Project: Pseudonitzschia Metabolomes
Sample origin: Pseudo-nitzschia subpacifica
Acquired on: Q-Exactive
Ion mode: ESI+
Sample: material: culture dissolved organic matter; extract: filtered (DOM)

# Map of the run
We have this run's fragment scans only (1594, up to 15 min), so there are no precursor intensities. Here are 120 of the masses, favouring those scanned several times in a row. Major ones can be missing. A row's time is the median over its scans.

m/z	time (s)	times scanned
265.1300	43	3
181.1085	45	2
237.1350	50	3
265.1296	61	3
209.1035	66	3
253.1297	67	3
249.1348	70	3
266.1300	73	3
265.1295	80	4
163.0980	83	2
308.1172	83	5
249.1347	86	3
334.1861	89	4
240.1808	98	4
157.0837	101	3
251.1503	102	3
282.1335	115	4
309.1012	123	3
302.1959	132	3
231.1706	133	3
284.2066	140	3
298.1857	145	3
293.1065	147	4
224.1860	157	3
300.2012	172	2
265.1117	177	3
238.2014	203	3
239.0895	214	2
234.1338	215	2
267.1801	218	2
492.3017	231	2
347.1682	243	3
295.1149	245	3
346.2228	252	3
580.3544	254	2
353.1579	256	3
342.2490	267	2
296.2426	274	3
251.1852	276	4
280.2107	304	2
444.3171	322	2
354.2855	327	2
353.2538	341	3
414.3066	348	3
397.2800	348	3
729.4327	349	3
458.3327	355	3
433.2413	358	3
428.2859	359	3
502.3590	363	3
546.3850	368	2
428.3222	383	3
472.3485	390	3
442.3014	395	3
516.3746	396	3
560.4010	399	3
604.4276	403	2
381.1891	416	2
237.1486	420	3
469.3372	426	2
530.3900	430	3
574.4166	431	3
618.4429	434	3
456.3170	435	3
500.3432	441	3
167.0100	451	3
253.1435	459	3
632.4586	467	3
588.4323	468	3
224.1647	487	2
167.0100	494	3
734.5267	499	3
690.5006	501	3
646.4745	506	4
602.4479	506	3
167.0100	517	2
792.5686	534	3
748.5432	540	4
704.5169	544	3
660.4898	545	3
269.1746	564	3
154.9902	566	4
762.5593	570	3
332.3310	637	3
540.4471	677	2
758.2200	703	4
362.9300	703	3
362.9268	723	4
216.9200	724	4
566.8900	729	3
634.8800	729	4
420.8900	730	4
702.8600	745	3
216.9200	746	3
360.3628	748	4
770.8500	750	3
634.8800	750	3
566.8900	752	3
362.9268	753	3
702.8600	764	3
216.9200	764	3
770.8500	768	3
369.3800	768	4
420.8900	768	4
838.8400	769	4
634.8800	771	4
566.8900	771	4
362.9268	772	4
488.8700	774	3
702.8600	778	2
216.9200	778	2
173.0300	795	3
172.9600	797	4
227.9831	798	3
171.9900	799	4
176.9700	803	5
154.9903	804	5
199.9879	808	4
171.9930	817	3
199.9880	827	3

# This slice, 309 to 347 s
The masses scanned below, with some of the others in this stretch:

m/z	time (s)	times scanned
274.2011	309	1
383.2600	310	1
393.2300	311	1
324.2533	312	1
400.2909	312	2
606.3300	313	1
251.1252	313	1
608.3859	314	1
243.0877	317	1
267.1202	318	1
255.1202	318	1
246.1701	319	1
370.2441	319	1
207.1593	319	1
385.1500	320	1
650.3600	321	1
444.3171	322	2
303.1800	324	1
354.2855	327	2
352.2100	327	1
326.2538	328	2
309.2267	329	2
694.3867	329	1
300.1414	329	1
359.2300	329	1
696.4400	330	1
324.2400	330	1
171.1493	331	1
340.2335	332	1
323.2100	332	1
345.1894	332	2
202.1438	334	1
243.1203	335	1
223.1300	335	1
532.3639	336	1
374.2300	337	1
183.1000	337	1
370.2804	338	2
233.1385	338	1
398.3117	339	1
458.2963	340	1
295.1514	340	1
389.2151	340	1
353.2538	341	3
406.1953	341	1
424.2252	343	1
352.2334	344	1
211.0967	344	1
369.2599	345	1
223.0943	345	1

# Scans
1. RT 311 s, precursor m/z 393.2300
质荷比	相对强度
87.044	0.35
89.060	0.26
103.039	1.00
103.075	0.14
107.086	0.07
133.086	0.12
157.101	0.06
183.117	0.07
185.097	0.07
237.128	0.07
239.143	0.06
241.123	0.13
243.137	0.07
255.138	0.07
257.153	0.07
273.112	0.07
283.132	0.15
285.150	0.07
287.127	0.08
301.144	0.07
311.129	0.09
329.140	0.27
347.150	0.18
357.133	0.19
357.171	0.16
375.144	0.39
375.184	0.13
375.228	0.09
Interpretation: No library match. Formula: undetermined. By mass alone: 157.101 C12H13+, 107.086 C8H11+, 103.075 C5H11O2+, 103.039 C4H7O3+, 89.060 C4H9O2+, 87.044 C4H7O2+. Commonly read as 89.060 (polyethylene glycol unit), though other structures fit.

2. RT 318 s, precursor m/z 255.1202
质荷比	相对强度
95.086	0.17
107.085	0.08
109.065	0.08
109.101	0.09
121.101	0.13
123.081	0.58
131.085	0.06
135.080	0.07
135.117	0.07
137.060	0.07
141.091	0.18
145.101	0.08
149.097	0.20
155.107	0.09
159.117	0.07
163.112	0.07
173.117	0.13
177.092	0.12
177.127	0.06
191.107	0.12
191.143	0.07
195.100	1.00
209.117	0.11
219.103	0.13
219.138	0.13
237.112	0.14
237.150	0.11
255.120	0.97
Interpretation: Ion C11H20NaO5+, likely [M+Na]+ of C11H20O5; structure open. Confidence 0.90.
Peak assignments: 95.086 C7H11+; 107.085 C8H11+; 109.065 C7H9O+; 109.101 C8H13+; 121.101 C9H13+; 123.081 C8H11O+; 131.085 C10H11+; 135.080 C9H11O+; 135.117 C10H15+; 137.060 C8H9O2+; 141.091 C8H13O2+; 149.097 C10H13O+; 155.107 C9H15O2+; 163.112 C11H15O+; 173.117 C9H17O3+; 177.092 C11H13O2+; 195.100 C9H16NaO3+; 255.120 precursor

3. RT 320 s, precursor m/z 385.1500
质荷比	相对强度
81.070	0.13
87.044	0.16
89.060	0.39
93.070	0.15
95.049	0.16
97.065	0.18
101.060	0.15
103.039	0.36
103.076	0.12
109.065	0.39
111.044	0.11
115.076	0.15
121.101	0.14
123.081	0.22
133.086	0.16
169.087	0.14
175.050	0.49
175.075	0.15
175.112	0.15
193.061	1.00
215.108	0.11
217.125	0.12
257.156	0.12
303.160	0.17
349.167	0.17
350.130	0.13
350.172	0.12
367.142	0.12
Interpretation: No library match. Candidate ion formulas, none certain: C19H21N4O5+ 0.13. By mass alone: 133.086 C6H13O3+, 123.081 C8H11O+, 121.101 C9H13+, 115.076 C6H11O2+, 111.044 C6H7O2+, 109.065 C7H9O+, 103.076 C5H11O2+, 103.039 C4H7O3+, 101.060 C5H9O2+, 97.065 C6H9O+, 95.049 C6H7O+, 93.070 C7H9+, 89.060 C4H9O2+, 87.044 C4H7O2+, 81.070 C6H9+. Commonly read as 133.086 (polyethylene glycol unit), 89.060 (polyethylene glycol unit), though other structures fit.

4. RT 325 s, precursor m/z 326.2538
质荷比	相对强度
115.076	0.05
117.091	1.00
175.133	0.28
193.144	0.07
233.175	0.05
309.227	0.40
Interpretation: [M+NH4]+ of C15H32O6; a weak lead is PPG (5), CC(O)COC(C)COC(C)COC(C)COC(C)CO or something close to it. Confidence 0.57. Class: Organooxygen compounds.
Possible structures for C15H32O6 [M+NH4]+ (probability): PPG (5), CC(O)COC(C)COC(C)COC(C)COC(C)CO: 0.33; OCCCOCCCOCCCOCCCOCCCO: 0.22; CC(O)COCC(C)OCC(C)OCC(C)OCC(C)O (in silico): 0.06; CC(O)COC(C)COCC(C)OCC(C)OCC(C)O: 0.04; CC(O)COCC(C)OC(C)COCC(C)OC(C)CO: 0.03; none of these: 0.32
Peak assignments: 115.076 C6H11O2+; 117.091 C6H13O2+; 175.133 C9H19O3+; 193.144 C9H21O4+; 233.175 C12H25O4+; 309.227 C15H33O6+

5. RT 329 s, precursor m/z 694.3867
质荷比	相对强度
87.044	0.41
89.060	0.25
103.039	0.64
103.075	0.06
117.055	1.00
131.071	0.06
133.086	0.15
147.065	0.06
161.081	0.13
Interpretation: [M+NH4]+ of C29H56O17; best candidate, uncertain: COC(=O)COCCOCCOCCOCCOCCOCCOCCOCCOCCOCCOCCOCCOCC(=O)O. Confidence 0.62.
Possible structures for C29H56O17 [M+NH4]+ (probability): COC(=O)COCCOCCOCCOCCOCCOCCOCCOCCOCCOCCOCCOCCOCC(=O)O: 0.62; none of these: 0.38
Peak assignments: 87.044 C4H7O2+; 89.060 C4H9O2+; 103.039 C4H7O3+; 103.075 C5H11O2+; 117.055 C5H9O3+; 131.071 C6H11O3+; 133.086 C6H13O3+; 147.065 C6H11O4+; 161.081 C7H13O4+

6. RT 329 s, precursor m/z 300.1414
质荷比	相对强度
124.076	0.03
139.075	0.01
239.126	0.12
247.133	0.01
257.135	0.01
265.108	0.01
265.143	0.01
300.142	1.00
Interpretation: [M+H]+ of C10H17N7O4, probably Saxitoxin, N=C1NC2C(COC(N)=O)NC(=N)N3CCC(O)(O)C23N1. Confidence 0.82.
Possible structures for C10H17N7O4 [M+H]+ (probability): Saxitoxin, N=C1NC2C(COC(N)=O)NC(=N)N3CCC(O)(O)C23N1: 0.82; none of these: 0.18
Peak assignments: 239.126 C9H15N6O2+ from *CC1NC(=N)N2CCC(O)(O)C23NC(=N)NC13; 257.135 C9H17N6O3+; 300.142 precursor

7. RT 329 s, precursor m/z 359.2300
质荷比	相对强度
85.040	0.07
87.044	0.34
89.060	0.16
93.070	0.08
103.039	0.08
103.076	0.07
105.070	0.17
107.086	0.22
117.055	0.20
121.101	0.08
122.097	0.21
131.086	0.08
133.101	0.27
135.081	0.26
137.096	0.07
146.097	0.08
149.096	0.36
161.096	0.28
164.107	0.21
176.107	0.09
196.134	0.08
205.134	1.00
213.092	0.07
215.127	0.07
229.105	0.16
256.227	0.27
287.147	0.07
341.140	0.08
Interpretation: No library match. Formula: undetermined. By mass alone: 164.107 C10H14NO+, 149.096 C10H13O+, 146.097 C10H12N+, 137.096 C9H13O+, 135.081 C9H11O+, 133.101 C10H13+, 131.086 C10H11+, 122.097 C8H12N+, 121.101 C9H13+, 117.055 C5H9O3+, 107.086 C8H11+, 105.070 C8H9+, 103.076 C5H11O2+, 103.039 C4H7O3+, 93.070 C7H9+, 89.060 C4H9O2+, 87.044 C4H7O2+, 85.040 C3H5N2O+. Commonly read as 89.060 (polyethylene glycol unit), though other structures fit.

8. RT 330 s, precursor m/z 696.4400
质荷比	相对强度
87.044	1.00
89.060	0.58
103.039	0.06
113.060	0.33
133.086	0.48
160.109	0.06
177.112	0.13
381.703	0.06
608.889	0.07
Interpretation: [M+NH4]+ of C30H62O16; best candidate, uncertain: HO-PEG15-OH, OCCOCCOCCOCCOCCOCCOCCOCCOCCOCCOCCOCCOCCOCCOCCO. Confidence 0.53.
Possible structures for C30H62O16 [M+NH4]+ (probability): HO-PEG15-OH, OCCOCCOCCOCCOCCOCCOCCOCCOCCOCCOCCOCCOCCOCCOCCO: 0.53; COC(COCCOCCOCCOCCOCCOCCOCCOCCOCCOCCOCCOCCOCCO)OC (in silico): 0.03; none of these: 0.44
Peak assignments: 87.044 C4H7O2+; 89.060 C4H9O2+; 103.039 C4H7O3+; 113.060 C6H9O2+; 133.086 C6H13O3+; 177.112 C8H17O4+

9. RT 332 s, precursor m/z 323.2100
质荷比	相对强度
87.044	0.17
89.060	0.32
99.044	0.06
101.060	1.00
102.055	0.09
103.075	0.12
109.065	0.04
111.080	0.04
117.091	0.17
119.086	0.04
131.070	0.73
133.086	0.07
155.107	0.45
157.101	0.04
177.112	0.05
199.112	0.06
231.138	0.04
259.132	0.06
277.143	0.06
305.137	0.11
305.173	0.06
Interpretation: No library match. Formula: undetermined. By mass alone: 133.086 C6H13O3+, 131.070 C6H11O3+, 117.091 C6H13O2+, 103.075 C5H11O2+, 102.055 C4H8NO2+, 101.060 C5H9O2+, 99.044 C5H7O2+, 89.060 C4H9O2+, 87.044 C4H7O2+. Commonly read as 89.060 (polyethylene glycol unit), though other structures fit.

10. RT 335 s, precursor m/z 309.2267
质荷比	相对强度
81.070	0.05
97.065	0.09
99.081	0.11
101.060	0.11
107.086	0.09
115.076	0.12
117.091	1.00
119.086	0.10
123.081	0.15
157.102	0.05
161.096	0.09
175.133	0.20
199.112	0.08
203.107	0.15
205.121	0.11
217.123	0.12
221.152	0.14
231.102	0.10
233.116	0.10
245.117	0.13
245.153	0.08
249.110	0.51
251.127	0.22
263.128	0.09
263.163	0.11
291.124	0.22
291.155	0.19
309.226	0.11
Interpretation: Elutes with scan 4, and the two masses fit one molecule, C15H32O6, as [M+NH4]+ there and [M+H]+ here. That would make the ion C15H33O6+.

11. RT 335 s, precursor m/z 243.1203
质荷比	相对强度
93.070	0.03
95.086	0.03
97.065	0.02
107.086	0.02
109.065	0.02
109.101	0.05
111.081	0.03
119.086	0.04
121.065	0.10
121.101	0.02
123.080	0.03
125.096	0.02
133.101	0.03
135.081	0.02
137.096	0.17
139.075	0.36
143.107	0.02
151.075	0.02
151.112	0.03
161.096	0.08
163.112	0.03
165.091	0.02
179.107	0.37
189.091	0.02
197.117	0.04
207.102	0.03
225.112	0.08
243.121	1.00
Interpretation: Ion formula probably C10H20NaO5+. This ion alone may not settle the call. Confidence 0.76.
Peak assignments: 93.070 C7H9+; 95.086 C7H11+; 97.065 C6H9O+; 107.086 C8H11+; 109.065 C7H9O+; 109.101 C8H13+; 111.081 C7H11O+; 119.086 C9H11+; 121.065 C8H9O+; 121.101 C9H13+; 123.080 C8H11O+; 125.096 C8H13O+; 133.101 C10H13+; 135.081 C9H11O+; 137.096 C9H13O+; 139.075 C8H11O2+; 143.107 C8H15O2+; 151.075 C9H11O2+; 151.112 C10H15O+; 165.091 C10H13O2+; 243.121 precursor

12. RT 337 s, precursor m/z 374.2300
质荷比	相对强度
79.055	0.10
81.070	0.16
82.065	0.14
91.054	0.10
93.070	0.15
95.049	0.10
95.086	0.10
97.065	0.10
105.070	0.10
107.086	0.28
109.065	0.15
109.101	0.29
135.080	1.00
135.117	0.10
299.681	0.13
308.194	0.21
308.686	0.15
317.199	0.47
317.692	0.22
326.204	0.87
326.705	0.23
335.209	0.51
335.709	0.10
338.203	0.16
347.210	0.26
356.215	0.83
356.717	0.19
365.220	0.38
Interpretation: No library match. Formula: undetermined. By mass alone: 135.117 C10H15+, 135.080 C9H11O+, 109.101 C8H13+, 109.065 C7H9O+, 107.086 C8H11+, 105.070 C8H9+, 97.065 C6H9O+, 95.086 C7H11+, 95.049 C6H7O+, 93.070 C7H9+, 91.054 C7H7+, 82.065 C5H8N+, 81.070 C6H9+, 79.055 C6H7+.

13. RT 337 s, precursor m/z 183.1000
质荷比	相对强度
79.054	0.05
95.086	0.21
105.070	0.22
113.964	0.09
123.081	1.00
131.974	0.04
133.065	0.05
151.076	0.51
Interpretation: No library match. Formula: undetermined. By mass alone: 123.081 C8H11O+, 105.070 C8H9+, 95.086 C7H11+, 79.054 C6H7+.

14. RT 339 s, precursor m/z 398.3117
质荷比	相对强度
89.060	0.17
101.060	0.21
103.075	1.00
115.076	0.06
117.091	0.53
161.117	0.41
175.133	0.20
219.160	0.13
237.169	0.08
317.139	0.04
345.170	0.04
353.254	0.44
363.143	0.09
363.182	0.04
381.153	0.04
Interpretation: Ion C19H44NO7+, likely [M+NH4]+ of C19H40O7; structure open. Confidence 0.74.
Peak assignments: 89.060 C4H9O2+; 101.060 C5H9O2+; 103.075 C5H11O2+; 115.076 C6H11O2+; 117.091 C6H13O2+; 161.117 C8H17O3+; 175.133 C9H19O3+; 353.254 C17H37O7+

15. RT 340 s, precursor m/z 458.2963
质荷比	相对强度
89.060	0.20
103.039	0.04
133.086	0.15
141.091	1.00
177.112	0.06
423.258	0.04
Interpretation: Ion C20H44NO10+, likely [M+NH4]+ of C20H40O10; structure open. Confidence 0.87.
Peak assignments: 89.060 C4H9O2+; 103.039 C4H7O3+; 133.086 C6H13O3+; 141.091 C8H13O2+; 177.112 C8H17O4+

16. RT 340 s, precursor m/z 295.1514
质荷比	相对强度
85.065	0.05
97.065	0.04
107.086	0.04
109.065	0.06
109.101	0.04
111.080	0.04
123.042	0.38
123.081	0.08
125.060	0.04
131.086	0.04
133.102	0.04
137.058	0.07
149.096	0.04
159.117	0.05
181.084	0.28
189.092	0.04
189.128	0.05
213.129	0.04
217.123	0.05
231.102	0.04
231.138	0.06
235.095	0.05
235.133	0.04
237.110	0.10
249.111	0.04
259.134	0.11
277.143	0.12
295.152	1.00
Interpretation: Ion formula probably C14H24NaO5+. The call may need more than this one scan. Confidence 0.65.
Possible structures for C14H24O5 [M+Na]+ (probability): CC(=O)OC1CC(C(C)(C)O)C(OC(C)=O)CC1C: 0.20; CC(=O)OCC(C)C1OCC(OC(C)=O)C(C)C1C: 0.03; CCC1(C(C)C)OC(OC(C)=O)C(OC(C)=O)C1C: 0.03; none of these: 0.74
Peak assignments: 85.065 C5H9O+; 97.065 C6H9O+; 107.086 C8H11+; 109.065 C7H9O+; 109.101 C8H13+; 111.080 C7H11O+; 123.042 C5H8NaO2+; 123.081 C8H11O+; 125.060 C7H9O2+; 131.086 C10H11+; 133.102 C10H13+; 137.058 C6H10NaO2+; 149.096 C10H13O+; 159.117 C12H15+; 181.084 C8H14NaO3+; 189.092 C12H13O2+; 189.128 C13H17O+; 217.123 C14H17O2+; 235.095 C11H16NaO4+; 235.133 C14H19O3+; 237.110 C11H18NaO4+; 295.152 precursor

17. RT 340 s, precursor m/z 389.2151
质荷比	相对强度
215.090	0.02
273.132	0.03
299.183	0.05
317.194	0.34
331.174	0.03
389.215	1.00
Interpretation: Ion C17H34NaO8+, likely [M+Na]+ of C17H34O8; structure open. A better scan would help confirm this. Confidence 0.83.
Possible structures for C17H34O8 [M+Na]+ (probability): CCCCOCCOCCOCCOCCOCCOCCC(=O)O: 0.39; CCCCOC(=O)CCOCCOCCOCCOCCOCCO: 0.04; C=CCOCCOCCOCCOCCOCCOCCOCCO: 0.04; none of these: 0.53
Peak assignments: 215.090 C8H16NaO5+; 273.132 C11H22NaO6+; 299.183 C14H28NaO5+; 317.194 C14H30NaO6+; 331.174 C14H28NaO7+; 389.215 precursor

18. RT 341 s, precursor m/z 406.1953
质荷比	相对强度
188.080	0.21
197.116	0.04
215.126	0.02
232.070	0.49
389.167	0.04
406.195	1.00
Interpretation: Ion formula probably C18H29N3NaO6+. Confidence 0.61.
Peak assignments: 188.080 C8H11N3NaO+; 197.116 C9H18NaO3+; 215.126 C9H20NaO4+; 232.070 C9H11N3NaO3+; 406.195 precursor

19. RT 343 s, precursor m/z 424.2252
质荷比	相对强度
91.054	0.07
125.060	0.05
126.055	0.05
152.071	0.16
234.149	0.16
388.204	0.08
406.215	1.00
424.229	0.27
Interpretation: Ion C23H35ClNO4+, likely [M+H]+ of C23H34ClNO4; structure open. Confidence 0.89.
Peak assignments: 91.054 C7H7+; 125.060 C7H9O2+; 126.055 C6H8NO2+; 152.071 C8H10NO2+; 234.149 C14H20NO2+; 388.204 C23H31ClNO2+; 406.215 C23H33ClNO3+; 424.229 precursor

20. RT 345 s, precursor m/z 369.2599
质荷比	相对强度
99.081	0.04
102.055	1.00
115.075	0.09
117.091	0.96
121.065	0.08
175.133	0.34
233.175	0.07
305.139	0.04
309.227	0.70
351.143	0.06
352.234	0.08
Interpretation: Ion C16H37N2O7+, likely [M+NH4]+ of C16H33NO7; structure open. Confidence 0.81.
Peak assignments: 99.081 C6H11O+; 102.055 C4H8NO2+; 115.075 C6H11O2+; 117.091 C6H13O2+; 121.065 C8H9O+; 175.133 C9H19O3+; 233.175 C12H25O4+; 309.227 C15H33O6+; 352.234 C16H34NO7+

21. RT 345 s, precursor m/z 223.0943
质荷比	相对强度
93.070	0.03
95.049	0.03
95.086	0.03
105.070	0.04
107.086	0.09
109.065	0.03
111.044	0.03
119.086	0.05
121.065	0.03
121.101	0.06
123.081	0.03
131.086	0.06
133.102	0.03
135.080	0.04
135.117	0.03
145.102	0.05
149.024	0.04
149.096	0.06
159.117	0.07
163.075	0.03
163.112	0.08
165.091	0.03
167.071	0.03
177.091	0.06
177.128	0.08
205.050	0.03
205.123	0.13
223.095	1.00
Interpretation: Ion C10H16NaO4+, likely [M+Na]+ of C10H16O4; structure open. Confidence 0.74.
Peak assignments: 93.070 C7H9+; 95.049 C6H7O+; 95.086 C7H11+; 105.070 C8H9+; 107.086 C8H11+; 109.065 C7H9O+; 111.044 C6H7O2+; 119.086 C9H11+; 121.065 C8H9O+; 121.101 C9H13+; 123.081 C8H11O+; 131.086 C10H11+; 135.080 C9H11O+; 149.096 C10H13O+; 163.075 C10H11O2+; 165.091 C10H13O2+; 167.071 C9H11O3+; 223.095 precursor

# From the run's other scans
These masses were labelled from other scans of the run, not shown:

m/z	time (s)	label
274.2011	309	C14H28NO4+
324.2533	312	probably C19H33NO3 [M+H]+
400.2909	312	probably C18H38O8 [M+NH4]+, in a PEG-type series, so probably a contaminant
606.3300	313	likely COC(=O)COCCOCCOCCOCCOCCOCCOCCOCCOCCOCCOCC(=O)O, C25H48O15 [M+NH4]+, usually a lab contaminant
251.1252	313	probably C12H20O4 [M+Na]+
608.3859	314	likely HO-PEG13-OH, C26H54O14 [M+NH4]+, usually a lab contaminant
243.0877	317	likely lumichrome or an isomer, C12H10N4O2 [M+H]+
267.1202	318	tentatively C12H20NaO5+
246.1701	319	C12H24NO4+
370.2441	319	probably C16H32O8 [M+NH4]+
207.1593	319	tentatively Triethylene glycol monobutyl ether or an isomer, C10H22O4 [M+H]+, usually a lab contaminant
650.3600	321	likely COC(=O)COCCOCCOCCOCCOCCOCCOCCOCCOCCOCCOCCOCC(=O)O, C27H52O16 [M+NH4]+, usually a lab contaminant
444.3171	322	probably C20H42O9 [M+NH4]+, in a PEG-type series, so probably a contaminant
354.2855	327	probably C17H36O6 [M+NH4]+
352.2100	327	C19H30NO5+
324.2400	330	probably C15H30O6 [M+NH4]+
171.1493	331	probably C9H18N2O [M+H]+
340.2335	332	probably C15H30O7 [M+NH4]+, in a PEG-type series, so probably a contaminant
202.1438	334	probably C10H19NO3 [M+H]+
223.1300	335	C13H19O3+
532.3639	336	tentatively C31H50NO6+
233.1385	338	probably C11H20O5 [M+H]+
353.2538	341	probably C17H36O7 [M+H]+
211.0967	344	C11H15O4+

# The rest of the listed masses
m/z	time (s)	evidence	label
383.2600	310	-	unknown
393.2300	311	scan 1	unknown
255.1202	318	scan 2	probably C11H20O5 [M+Na]+
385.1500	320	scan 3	unknown
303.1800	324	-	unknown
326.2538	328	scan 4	tentatively PPG (5) or an isomer, C15H32O6 [M+NH4]+, usually a lab contaminant
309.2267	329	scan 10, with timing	probably [M+H]+ of the molecule that gives 326.2538 (tentatively PPG (5) or an isomer), usually a lab contaminant
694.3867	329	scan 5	tentatively COC(=O)COCCOCCOCCOCCOCCOCCOCCOCCOCCOCCOCCOCCOCC(=O)O, C29H56O17 [M+NH4]+, usually a lab contaminant
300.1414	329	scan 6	likely Saxitoxin, C10H17N7O4 [M+H]+
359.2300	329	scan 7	unknown
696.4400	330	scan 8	tentatively HO-PEG15-OH, C30H62O16 [M+NH4]+, usually a lab contaminant
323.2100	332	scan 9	unknown
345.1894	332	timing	probably [M+Na]+ of the molecule that gives 340.2335 (C15H30O7), in a PEG-type series, so probably a contaminant
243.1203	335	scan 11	tentatively C10H20NaO5+
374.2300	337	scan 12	unknown
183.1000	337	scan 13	unknown
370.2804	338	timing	probably [M+NH4]+ of the molecule that gives 353.2538 (C17H36O7)
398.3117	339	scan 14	probably C19H40O7 [M+NH4]+
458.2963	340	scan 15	probably C20H40O10 [M+NH4]+
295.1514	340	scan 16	tentatively C14H24NaO5+
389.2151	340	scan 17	probably C17H34O8 [M+Na]+
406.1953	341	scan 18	tentatively C18H29N3NaO6+
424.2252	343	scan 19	probably C23H34ClNO4 [M+H]+
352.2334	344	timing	probably [M+H]+ of the molecule that gives 369.2599 (C16H33NO7)
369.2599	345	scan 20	probably C16H33NO7 [M+NH4]+
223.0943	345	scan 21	probably C10H16O4 [M+Na]+

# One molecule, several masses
- At 328 s, 2 masses probably come from one molecule, tentatively PPG (5) or an isomer (C15H32O6), usually a lab contaminant: 326.2538 [M+NH4]+ and 309.2267 [M+H]+.
- At 332 s, 2 masses probably come from one molecule, C15H30O7, in a PEG-type series, so probably a contaminant: 340.2335 [M+NH4]+ and 345.1894 [M+Na]+.
- At 341 s, 2 masses probably come from one molecule, C17H36O7: 353.2538 [M+H]+ and 370.2804 [M+NH4]+.
- At 345 s, 2 masses probably come from one molecule, C16H33NO7: 369.2599 [M+NH4]+ and 352.2334 [M+H]+.